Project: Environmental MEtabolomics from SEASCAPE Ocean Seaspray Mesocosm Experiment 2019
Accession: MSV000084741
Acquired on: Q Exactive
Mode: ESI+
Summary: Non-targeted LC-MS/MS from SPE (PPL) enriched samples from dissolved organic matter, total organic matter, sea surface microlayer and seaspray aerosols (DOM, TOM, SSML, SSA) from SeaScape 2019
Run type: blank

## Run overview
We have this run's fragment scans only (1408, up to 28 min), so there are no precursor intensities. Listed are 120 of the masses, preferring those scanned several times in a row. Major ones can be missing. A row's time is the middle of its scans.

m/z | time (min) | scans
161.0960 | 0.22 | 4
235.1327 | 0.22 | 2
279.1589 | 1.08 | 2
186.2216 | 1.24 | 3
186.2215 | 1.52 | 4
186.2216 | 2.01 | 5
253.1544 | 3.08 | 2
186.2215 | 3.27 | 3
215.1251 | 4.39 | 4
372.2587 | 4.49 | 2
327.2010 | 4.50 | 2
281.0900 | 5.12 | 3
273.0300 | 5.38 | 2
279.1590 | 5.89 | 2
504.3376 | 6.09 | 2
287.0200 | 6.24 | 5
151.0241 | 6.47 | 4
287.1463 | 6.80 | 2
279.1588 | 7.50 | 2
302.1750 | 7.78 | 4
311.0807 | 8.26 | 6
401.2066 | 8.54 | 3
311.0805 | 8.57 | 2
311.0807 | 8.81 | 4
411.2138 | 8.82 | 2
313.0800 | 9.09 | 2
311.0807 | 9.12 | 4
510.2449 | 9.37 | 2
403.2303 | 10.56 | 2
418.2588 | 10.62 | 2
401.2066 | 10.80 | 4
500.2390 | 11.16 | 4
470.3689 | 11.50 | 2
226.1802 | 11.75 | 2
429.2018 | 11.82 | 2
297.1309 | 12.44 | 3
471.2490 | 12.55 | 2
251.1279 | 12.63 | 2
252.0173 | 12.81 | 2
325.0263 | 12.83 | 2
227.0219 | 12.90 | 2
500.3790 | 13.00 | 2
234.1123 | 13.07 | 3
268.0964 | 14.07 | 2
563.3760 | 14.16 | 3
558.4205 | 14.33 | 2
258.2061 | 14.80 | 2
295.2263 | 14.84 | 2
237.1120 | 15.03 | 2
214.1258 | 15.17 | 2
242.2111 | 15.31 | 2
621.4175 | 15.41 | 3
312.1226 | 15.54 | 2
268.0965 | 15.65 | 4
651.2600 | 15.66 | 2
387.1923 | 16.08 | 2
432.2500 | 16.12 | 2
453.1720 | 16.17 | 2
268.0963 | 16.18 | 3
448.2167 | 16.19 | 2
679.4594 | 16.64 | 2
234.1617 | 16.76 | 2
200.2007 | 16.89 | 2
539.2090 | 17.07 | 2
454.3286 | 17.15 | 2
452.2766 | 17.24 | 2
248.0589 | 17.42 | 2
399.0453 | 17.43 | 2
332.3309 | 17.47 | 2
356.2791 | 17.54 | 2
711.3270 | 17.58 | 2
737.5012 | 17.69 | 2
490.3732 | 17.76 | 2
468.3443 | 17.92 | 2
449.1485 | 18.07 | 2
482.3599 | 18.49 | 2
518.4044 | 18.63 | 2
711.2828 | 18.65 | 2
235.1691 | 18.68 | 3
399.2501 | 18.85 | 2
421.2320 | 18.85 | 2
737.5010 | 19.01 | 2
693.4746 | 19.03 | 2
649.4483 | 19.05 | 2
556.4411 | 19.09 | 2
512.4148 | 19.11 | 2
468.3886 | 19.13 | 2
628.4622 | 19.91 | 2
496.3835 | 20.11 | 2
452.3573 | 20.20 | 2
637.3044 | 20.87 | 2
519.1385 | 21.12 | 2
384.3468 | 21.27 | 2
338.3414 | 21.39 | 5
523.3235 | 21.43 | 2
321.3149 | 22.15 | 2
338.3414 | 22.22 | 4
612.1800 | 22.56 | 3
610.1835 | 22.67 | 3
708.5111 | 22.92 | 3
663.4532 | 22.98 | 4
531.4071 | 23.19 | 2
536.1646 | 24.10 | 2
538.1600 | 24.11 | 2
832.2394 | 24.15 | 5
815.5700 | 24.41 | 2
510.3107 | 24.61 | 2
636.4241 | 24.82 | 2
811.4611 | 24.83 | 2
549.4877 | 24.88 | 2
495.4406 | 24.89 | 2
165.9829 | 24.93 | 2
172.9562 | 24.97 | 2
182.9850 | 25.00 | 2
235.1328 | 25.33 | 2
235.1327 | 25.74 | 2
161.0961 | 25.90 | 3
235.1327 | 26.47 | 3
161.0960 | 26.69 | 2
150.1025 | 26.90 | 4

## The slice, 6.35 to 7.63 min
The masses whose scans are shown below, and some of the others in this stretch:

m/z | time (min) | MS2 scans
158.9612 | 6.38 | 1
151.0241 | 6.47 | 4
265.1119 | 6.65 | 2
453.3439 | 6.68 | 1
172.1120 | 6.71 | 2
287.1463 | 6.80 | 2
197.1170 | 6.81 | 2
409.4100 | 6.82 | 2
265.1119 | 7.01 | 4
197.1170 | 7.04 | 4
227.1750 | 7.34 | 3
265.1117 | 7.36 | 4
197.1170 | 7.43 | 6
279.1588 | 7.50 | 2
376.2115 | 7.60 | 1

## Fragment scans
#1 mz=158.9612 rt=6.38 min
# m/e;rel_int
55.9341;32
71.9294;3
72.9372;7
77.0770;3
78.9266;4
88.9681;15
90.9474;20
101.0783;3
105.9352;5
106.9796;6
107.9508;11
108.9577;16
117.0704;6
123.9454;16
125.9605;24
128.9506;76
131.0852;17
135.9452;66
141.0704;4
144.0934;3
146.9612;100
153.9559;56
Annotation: Reads as inorganic or metal-containing ion.

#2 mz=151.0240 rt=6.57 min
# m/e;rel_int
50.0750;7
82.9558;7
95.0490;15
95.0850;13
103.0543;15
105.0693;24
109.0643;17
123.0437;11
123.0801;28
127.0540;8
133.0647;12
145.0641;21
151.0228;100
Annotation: No confident match or formula.

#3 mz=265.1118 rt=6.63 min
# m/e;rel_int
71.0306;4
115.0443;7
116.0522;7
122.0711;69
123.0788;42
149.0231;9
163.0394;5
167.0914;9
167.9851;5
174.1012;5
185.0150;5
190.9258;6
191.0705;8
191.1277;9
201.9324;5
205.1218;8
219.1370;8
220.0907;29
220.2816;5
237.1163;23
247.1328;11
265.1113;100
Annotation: Best ion formula, uncertain: C12H17N4OS+. A better scan would help confirm this.
Peaks: 116.0522: C5H10NS+; 122.0711: C6H8N3+; 123.0788: C6H9N3+•; 219.1370: C12H17N3O+•; 220.0907: C11H14N3S+; 237.1163: C11H17N4S+; 265.1113: C12H17N4OS+ (precursor)

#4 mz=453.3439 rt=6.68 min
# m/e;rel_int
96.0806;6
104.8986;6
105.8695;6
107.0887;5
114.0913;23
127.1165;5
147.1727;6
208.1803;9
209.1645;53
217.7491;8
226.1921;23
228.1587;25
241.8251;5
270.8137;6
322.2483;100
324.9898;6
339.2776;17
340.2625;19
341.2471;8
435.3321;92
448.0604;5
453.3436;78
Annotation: Ion formula C24H45N4O4+; adduct and structure open. Likely class: Lactams.
Peaks: 96.0806: C6H10N+; 114.0913: C6H12NO+; 208.1803: C12H22N3+; 209.1645: C12H21N2O+; 228.1587: C12H22NO3+; 322.2483: C18H32N3O2+; 340.2625: C23H34NO+; 435.3321: C24H43N4O3+; 453.3436: C24H45N4O4+ (precursor)

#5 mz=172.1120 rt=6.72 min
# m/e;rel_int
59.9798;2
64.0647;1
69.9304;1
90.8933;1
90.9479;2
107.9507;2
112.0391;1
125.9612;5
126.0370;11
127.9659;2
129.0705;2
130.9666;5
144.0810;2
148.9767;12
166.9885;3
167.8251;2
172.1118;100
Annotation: Neutral losses: C2H4 to 144.0810. By mass alone: 144.0810 C10H10N+.

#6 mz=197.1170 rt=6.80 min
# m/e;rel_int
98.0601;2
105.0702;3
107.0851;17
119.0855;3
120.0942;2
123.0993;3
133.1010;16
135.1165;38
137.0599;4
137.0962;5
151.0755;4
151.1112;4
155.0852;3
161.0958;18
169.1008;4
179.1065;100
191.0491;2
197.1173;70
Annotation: [M+H]+ of Loliolide (C11H16O3); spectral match. CC1(C)CC(O)CC2(C)OC(=O)C=C12. Compound class: Benzofurans.
Peaks: 105.0702: C8H9+; 107.0851: C8H11+; 119.0855: C9H11+; 133.1010: C10H13+; 135.1165: C10H15+; 137.0599: C8H9O2+; 137.0962: C9H13O+; 151.0755: C9H11O2+; 151.1112: C10H15O+; 161.0958: C11H13O+; 179.1065: C11H15O2+; 197.1173: C11H17O3+ (precursor)

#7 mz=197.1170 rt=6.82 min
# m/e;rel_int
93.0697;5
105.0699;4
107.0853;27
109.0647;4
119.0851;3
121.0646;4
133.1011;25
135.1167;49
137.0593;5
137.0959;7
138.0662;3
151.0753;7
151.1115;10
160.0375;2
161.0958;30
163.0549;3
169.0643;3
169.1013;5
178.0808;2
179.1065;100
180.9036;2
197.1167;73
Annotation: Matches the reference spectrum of Loliolide. Formula C11H16O3, ion [M+H]+, structure CC1(C)CC(O)CC2(C)OC(=O)C=C12. Class: Benzofurans.
Peaks: 93.0697: C7H9+; 105.0699: C8H9+; 107.0853: C8H11+; 109.0647: C7H9O+; 119.0851: C9H11+; 121.0646: C8H9O+; 133.1011: C10H13+; 135.1167: C10H15+; 137.0593: C8H9O2+; 137.0959: C9H13O+; 151.0753: C9H11O2+; 151.1115: C10H15O+; 161.0958: C11H13O+; 179.1065: C11H15O2+; 197.1167: C11H17O3+ (precursor)

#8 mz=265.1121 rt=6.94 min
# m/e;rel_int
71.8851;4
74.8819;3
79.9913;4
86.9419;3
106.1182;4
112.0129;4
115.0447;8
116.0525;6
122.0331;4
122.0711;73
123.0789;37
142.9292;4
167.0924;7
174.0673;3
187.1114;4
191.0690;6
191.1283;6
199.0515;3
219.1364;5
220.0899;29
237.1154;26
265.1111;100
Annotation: Ion formula C12H17N4OS+; adduct and structure open.
Peaks: 116.0525: C5H10NS+; 122.0711: C6H8N3+; 123.0789: C6H9N3+•; 167.0924: C7H11N4O+; 191.1283: C10H15N4+; 220.0899: C11H14N3S+; 265.1111: C12H17N4OS+ (precursor)

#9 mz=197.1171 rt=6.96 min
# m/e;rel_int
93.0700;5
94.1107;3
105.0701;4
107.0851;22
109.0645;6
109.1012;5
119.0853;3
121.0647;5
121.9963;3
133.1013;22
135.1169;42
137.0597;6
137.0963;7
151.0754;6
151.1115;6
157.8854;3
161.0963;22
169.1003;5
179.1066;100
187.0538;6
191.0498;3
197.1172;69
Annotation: Level 2: Loliolide | C11H16O3 | [M+H]+ | C12=CC(=O)OC1(C)CC(O)CC2(C)C Regioisomers cannot be ruled out by MS2. Compound class: Organoheterocyclic compounds / Benzofurans.
Peaks: 93.0700: C7H9+; 105.0701: C8H9+; 107.0851: C8H11+; 109.0645: C7H9O+; 109.1012: C8H13+; 119.0853: C9H11+; 121.0647: C8H9O+; 133.1013: C10H13+; 135.1169: C10H15+; 137.0597: C8H9O2+; 137.0963: C9H13O+; 151.0754: C9H11O2+; 151.1115: C10H15O+; 161.0963: C11H13O+; 179.1066: C11H15O2+; 197.1172: C11H17O3+ (precursor)

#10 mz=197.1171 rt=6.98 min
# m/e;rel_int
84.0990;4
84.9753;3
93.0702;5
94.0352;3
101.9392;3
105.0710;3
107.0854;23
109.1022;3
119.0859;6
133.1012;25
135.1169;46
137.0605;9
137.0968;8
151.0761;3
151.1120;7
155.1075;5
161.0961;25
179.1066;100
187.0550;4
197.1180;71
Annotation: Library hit: Loliolide; C11H16O3; [M+H]+; CC1(C)CC(O)CC2(C)OC(=O)C=C12. Isomers are not excluded. (Benzofurans).
Peaks: 93.0702: C7H9+; 107.0854: C8H11+; 119.0859: C9H11+; 133.1012: C10H13+; 135.1169: C10H15+; 137.0968: C9H13O+; 151.0761: C9H11O2+; 151.1120: C10H15O+; 161.0961: C11H13O+; 179.1066: C11H15O2+; 197.1180: C11H17O3+ (precursor)

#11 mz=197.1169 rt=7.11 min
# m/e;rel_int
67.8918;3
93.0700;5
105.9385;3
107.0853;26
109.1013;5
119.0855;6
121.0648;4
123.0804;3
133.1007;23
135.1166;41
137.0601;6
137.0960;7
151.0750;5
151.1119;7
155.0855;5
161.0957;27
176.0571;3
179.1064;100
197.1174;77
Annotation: Neutral formula C11H16O3 ([M+H]+); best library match Loliolide, SMILES CC1(C)CC(O)CC2(C)OC(=O)C=C12. Stereochemistry is not determined.
Peaks: 93.0700: C7H9+; 107.0853: C8H11+; 109.1013: C8H13+; 119.0855: C9H11+; 121.0648: C8H9O+; 123.0804: C8H11O+; 133.1007: C10H13+; 135.1166: C10H15+; 137.0601: C8H9O2+; 137.0960: C9H13O+; 151.0750: C9H11O2+; 151.1119: C10H15O+; 161.0957: C11H13O+; 179.1064: C11H15O2+; 197.1174: C11H17O3+ (precursor)

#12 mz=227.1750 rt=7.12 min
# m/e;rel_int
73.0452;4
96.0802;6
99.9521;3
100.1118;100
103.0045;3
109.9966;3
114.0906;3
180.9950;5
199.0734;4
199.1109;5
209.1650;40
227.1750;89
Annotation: Ion formula C12H23N2O2+; adduct and structure open.
Peaks: 96.0802: C6H10N+; 100.1118: C6H14N+; 209.1650: C12H21N2O+; 227.1750: C12H23N2O2+ (precursor)

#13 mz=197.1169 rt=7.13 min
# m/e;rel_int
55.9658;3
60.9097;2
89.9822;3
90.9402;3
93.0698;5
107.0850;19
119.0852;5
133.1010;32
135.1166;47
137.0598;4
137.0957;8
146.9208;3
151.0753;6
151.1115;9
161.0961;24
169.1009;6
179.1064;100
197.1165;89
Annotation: Putatively Loliolide (C11H16O3, [M+H]+): CC1(C)CC(O)CC2(C)OC(=O)C=C12. Belongs to Benzofurans.
Peaks: 93.0698: C7H9+; 107.0850: C8H11+; 119.0852: C9H11+; 133.1010: C10H13+; 135.1166: C10H15+; 137.0598: C8H9O2+; 137.0957: C9H13O+; 151.0753: C9H11O2+; 151.1115: C10H15O+; 161.0961: C11H13O+; 179.1064: C11H15O2+; 197.1165: C11H17O3+ (precursor)

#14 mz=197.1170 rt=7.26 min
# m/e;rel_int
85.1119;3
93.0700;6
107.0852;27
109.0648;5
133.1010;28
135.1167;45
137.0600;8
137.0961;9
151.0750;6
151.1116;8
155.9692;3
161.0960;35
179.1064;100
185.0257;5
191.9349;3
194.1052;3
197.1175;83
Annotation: Putatively Loliolide (C11H16O3, [M+H]+): CC1(C)CC(O)CC2(C)OC(=O)C=C12. Compound class: Organoheterocyclic compounds > Benzofurans.
Peaks: 93.0700: C7H9+; 107.0852: C8H11+; 109.0648: C7H9O+; 133.1010: C10H13+; 135.1167: C10H15+; 137.0600: C8H9O2+; 137.0961: C9H13O+; 151.0750: C9H11O2+; 151.1116: C10H15O+; 161.0960: C11H13O+; 179.1064: C11H15O2+; 197.1175: C11H17O3+ (precursor)

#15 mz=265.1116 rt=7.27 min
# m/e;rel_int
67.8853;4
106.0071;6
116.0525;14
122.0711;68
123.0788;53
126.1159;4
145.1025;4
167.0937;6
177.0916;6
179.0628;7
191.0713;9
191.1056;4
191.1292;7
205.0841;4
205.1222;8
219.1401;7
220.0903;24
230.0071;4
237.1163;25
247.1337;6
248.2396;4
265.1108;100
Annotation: Ion formula C12H17N4OS+; adduct and structure open.
Peaks: 116.0525: C5H10NS+; 122.0711: C6H8N3+; 123.0788: C6H9N3+•; 179.0628: C9H11N2S+; 191.1292: C10H15N4+; 220.0903: C11H14N3S+; 237.1163: C11H17N4S+; 265.1108: C12H17N4OS+ (precursor)

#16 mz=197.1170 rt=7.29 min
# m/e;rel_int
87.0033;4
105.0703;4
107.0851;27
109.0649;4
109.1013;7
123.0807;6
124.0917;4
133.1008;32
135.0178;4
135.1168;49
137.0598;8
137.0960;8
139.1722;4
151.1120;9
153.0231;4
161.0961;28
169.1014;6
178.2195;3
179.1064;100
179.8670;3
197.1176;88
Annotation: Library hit: Loliolide; C11H16O3; [M+H]+; CC1(C)CC(O)CC2(C)OC(=O)C=C12. Isomers are not excluded. (Benzofurans).
Peaks: 105.0703: C8H9+; 107.0851: C8H11+; 109.0649: C7H9O+; 109.1013: C8H13+; 123.0807: C8H11O+; 133.1008: C10H13+; 135.1168: C10H15+; 137.0598: C8H9O2+; 137.0960: C9H13O+; 151.1120: C10H15O+; 161.0961: C11H13O+; 179.1064: C11H15O2+; 197.1176: C11H17O3+ (precursor)

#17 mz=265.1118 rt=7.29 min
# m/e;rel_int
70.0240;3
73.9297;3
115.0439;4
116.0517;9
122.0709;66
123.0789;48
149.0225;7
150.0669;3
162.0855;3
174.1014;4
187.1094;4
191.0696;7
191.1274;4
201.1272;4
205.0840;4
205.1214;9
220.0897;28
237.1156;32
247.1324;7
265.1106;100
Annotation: Ion formula C12H17N4OS+; adduct and structure open.
Peaks: 116.0517: C5H10NS+; 122.0709: C6H8N3+; 123.0789: C6H9N3+•; 150.0669: C7H8N3O+; 174.1014: C10H12N3+; 205.1214: C11H15N3O+•; 220.0897: C11H14N3S+; 237.1156: C11H17N4S+; 265.1106: C12H17N4OS+ (precursor)

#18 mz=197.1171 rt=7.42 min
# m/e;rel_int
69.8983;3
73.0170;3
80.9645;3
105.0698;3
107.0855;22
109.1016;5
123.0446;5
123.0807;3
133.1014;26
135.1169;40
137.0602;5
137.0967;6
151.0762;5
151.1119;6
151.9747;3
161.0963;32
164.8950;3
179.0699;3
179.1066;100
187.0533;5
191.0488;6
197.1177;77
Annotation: [M+H]+, C11H16O3, C1C(O)CC2(C)OC(=O)C=C2C1(C)C, Loliolide [level 2] Regioisomers cannot be ruled out by MS2. Belongs to Organoheterocyclic compounds > Benzofurans.
Peaks: 105.0698: C8H9+; 107.0855: C8H11+; 109.1016: C8H13+; 123.0446: C7H7O2+; 123.0807: C8H11O+; 133.1014: C10H13+; 135.1169: C10H15+; 137.0602: C8H9O2+; 137.0967: C9H13O+; 151.1119: C10H15O+; 161.0963: C11H13O+; 179.1066: C11H15O2+; 197.1177: C11H17O3+ (precursor)

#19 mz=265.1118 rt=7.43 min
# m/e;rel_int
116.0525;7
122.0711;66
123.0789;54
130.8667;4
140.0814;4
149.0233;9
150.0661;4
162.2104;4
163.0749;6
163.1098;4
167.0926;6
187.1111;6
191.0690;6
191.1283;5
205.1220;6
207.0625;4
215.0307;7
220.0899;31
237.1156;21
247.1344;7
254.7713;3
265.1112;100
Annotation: Ion formula C12H17N4OS+; adduct and structure open.
Peaks: 116.0525: C5H10NS+; 122.0711: C6H8N3+; 123.0789: C6H9N3+•; 140.0814: C6H10N3O+; 150.0661: C7H8N3O+; 167.0926: C7H11N4O+; 191.1283: C10H15N4+; 220.0899: C11H14N3S+; 237.1156: C11H17N4S+; 265.1112: C12H17N4OS+ (precursor)

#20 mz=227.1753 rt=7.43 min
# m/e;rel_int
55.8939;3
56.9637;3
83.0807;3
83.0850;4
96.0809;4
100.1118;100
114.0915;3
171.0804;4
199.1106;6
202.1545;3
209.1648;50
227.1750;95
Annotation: Ion formula C12H23N2O2+; adduct and structure open.
Peaks: 83.0850: C6H11+; 96.0809: C6H10N+; 100.1118: C6H14N+; 209.1648: C12H21N2O+; 227.1750: C12H23N2O2+ (precursor)

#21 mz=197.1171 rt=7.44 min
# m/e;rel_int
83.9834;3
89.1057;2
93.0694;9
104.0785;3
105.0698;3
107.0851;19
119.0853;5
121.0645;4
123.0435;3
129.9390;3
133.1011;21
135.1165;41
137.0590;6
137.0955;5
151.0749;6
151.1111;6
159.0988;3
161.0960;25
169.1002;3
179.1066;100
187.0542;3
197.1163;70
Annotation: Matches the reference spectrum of Loliolide. Formula C11H16O3, ion [M+H]+, structure CC1(C)CC(O)CC2(C)OC(=O)C=C12. (Organoheterocyclic compounds / Benzofurans).
Peaks: 93.0694: C7H9+; 105.0698: C8H9+; 107.0851: C8H11+; 119.0853: C9H11+; 121.0645: C8H9O+; 123.0435: C7H7O2+; 133.1011: C10H13+; 135.1165: C10H15+; 137.0590: C8H9O2+; 137.0955: C9H13O+; 151.0749: C9H11O2+; 151.1111: C10H15O+; 161.0960: C11H13O+; 179.1066: C11H15O2+; 197.1163: C11H17O3+ (precursor)

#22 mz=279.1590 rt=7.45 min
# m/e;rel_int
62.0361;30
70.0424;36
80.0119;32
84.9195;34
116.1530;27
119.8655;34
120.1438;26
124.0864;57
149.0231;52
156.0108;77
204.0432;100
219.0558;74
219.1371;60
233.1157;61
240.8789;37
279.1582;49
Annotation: C16H23O4+; most likely C16H22O4 as [M+H]+. No structure assigned.

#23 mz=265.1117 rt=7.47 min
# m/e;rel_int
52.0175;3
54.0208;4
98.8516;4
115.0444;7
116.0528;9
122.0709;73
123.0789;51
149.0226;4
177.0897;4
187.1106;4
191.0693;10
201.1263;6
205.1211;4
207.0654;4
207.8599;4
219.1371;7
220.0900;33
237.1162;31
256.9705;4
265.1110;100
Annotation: Ion formula C12H17N4OS+; adduct and structure open.
Peaks: 52.0175: C3H2N+; 116.0528: C5H10NS+; 122.0709: C6H8N3+; 123.0789: C6H9N3+•; 220.0900: C11H14N3S+; 237.1162: C11H17N4S+; 265.1110: C12H17N4OS+ (precursor)

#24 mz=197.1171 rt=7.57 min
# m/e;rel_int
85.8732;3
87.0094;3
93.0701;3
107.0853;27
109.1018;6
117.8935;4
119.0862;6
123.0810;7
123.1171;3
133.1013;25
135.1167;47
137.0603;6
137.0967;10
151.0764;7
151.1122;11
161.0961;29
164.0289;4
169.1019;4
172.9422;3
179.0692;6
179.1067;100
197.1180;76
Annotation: [M+H]+, C11H16O3, CC1(C)CC(O)CC2(C)OC(=O)C=C12, Loliolide [level 2]. Class: Benzofurans.
Peaks: 93.0701: C7H9+; 107.0853: C8H11+; 109.1018: C8H13+; 119.0862: C9H11+; 123.0810: C8H11O+; 123.1171: C9H15+; 133.1013: C10H13+; 135.1167: C10H15+; 137.0603: C8H9O2+; 137.0967: C9H13O+; 151.1122: C10H15O+; 161.0961: C11H13O+; 179.1067: C11H15O2+; 197.1180: C11H17O3+ (precursor)

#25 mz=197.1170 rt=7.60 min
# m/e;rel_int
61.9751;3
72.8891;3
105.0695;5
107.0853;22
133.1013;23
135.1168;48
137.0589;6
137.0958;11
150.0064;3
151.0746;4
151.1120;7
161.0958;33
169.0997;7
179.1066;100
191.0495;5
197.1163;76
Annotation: [M+H]+, C11H16O3, C1C(O)CC(C)(C)C2=CC(=O)OC12C, Loliolide [level 2].
Peaks: 105.0695: C8H9+; 107.0853: C8H11+; 133.1013: C10H13+; 135.1168: C10H15+; 137.0589: C8H9O2+; 137.0958: C9H13O+; 151.0746: C9H11O2+; 151.1120: C10H15O+; 161.0958: C11H13O+; 179.1066: C11H15O2+; 197.1163: C11H17O3+ (precursor)

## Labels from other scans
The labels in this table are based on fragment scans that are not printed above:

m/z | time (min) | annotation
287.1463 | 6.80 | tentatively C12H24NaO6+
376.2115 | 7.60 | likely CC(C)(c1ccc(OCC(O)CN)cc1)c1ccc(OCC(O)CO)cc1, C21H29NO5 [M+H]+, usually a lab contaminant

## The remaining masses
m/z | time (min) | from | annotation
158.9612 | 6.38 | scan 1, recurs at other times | probably an inorganic or metal-containing ion (perhaps background, or a peak's tail)
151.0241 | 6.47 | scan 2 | no label
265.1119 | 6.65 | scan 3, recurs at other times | tentatively C12H17N4OS+ (perhaps background, or a peak's tail)
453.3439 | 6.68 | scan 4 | C24H45N4O4+
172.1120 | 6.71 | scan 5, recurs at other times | no label (perhaps background, or a peak's tail)
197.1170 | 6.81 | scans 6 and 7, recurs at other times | putatively Loliolide, C11H16O3 [M+H]+ (perhaps background, or a peak's tail)
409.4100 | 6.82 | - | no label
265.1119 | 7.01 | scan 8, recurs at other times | C12H17N4OS+ (perhaps background, or a peak's tail)
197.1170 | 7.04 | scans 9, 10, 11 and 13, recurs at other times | putatively Loliolide, C11H16O3 [M+H]+ (perhaps background, or a peak's tail)
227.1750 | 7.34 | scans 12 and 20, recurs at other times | C12H23N2O2+ (perhaps background, or a peak's tail)
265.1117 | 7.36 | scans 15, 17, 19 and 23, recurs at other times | C12H17N4OS+ (perhaps background, or a peak's tail)
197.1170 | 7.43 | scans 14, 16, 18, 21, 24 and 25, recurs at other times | putatively Loliolide, C11H16O3 [M+H]+ (perhaps background, or a peak's tail)
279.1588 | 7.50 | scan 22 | probably C16H22O4 [M+H]+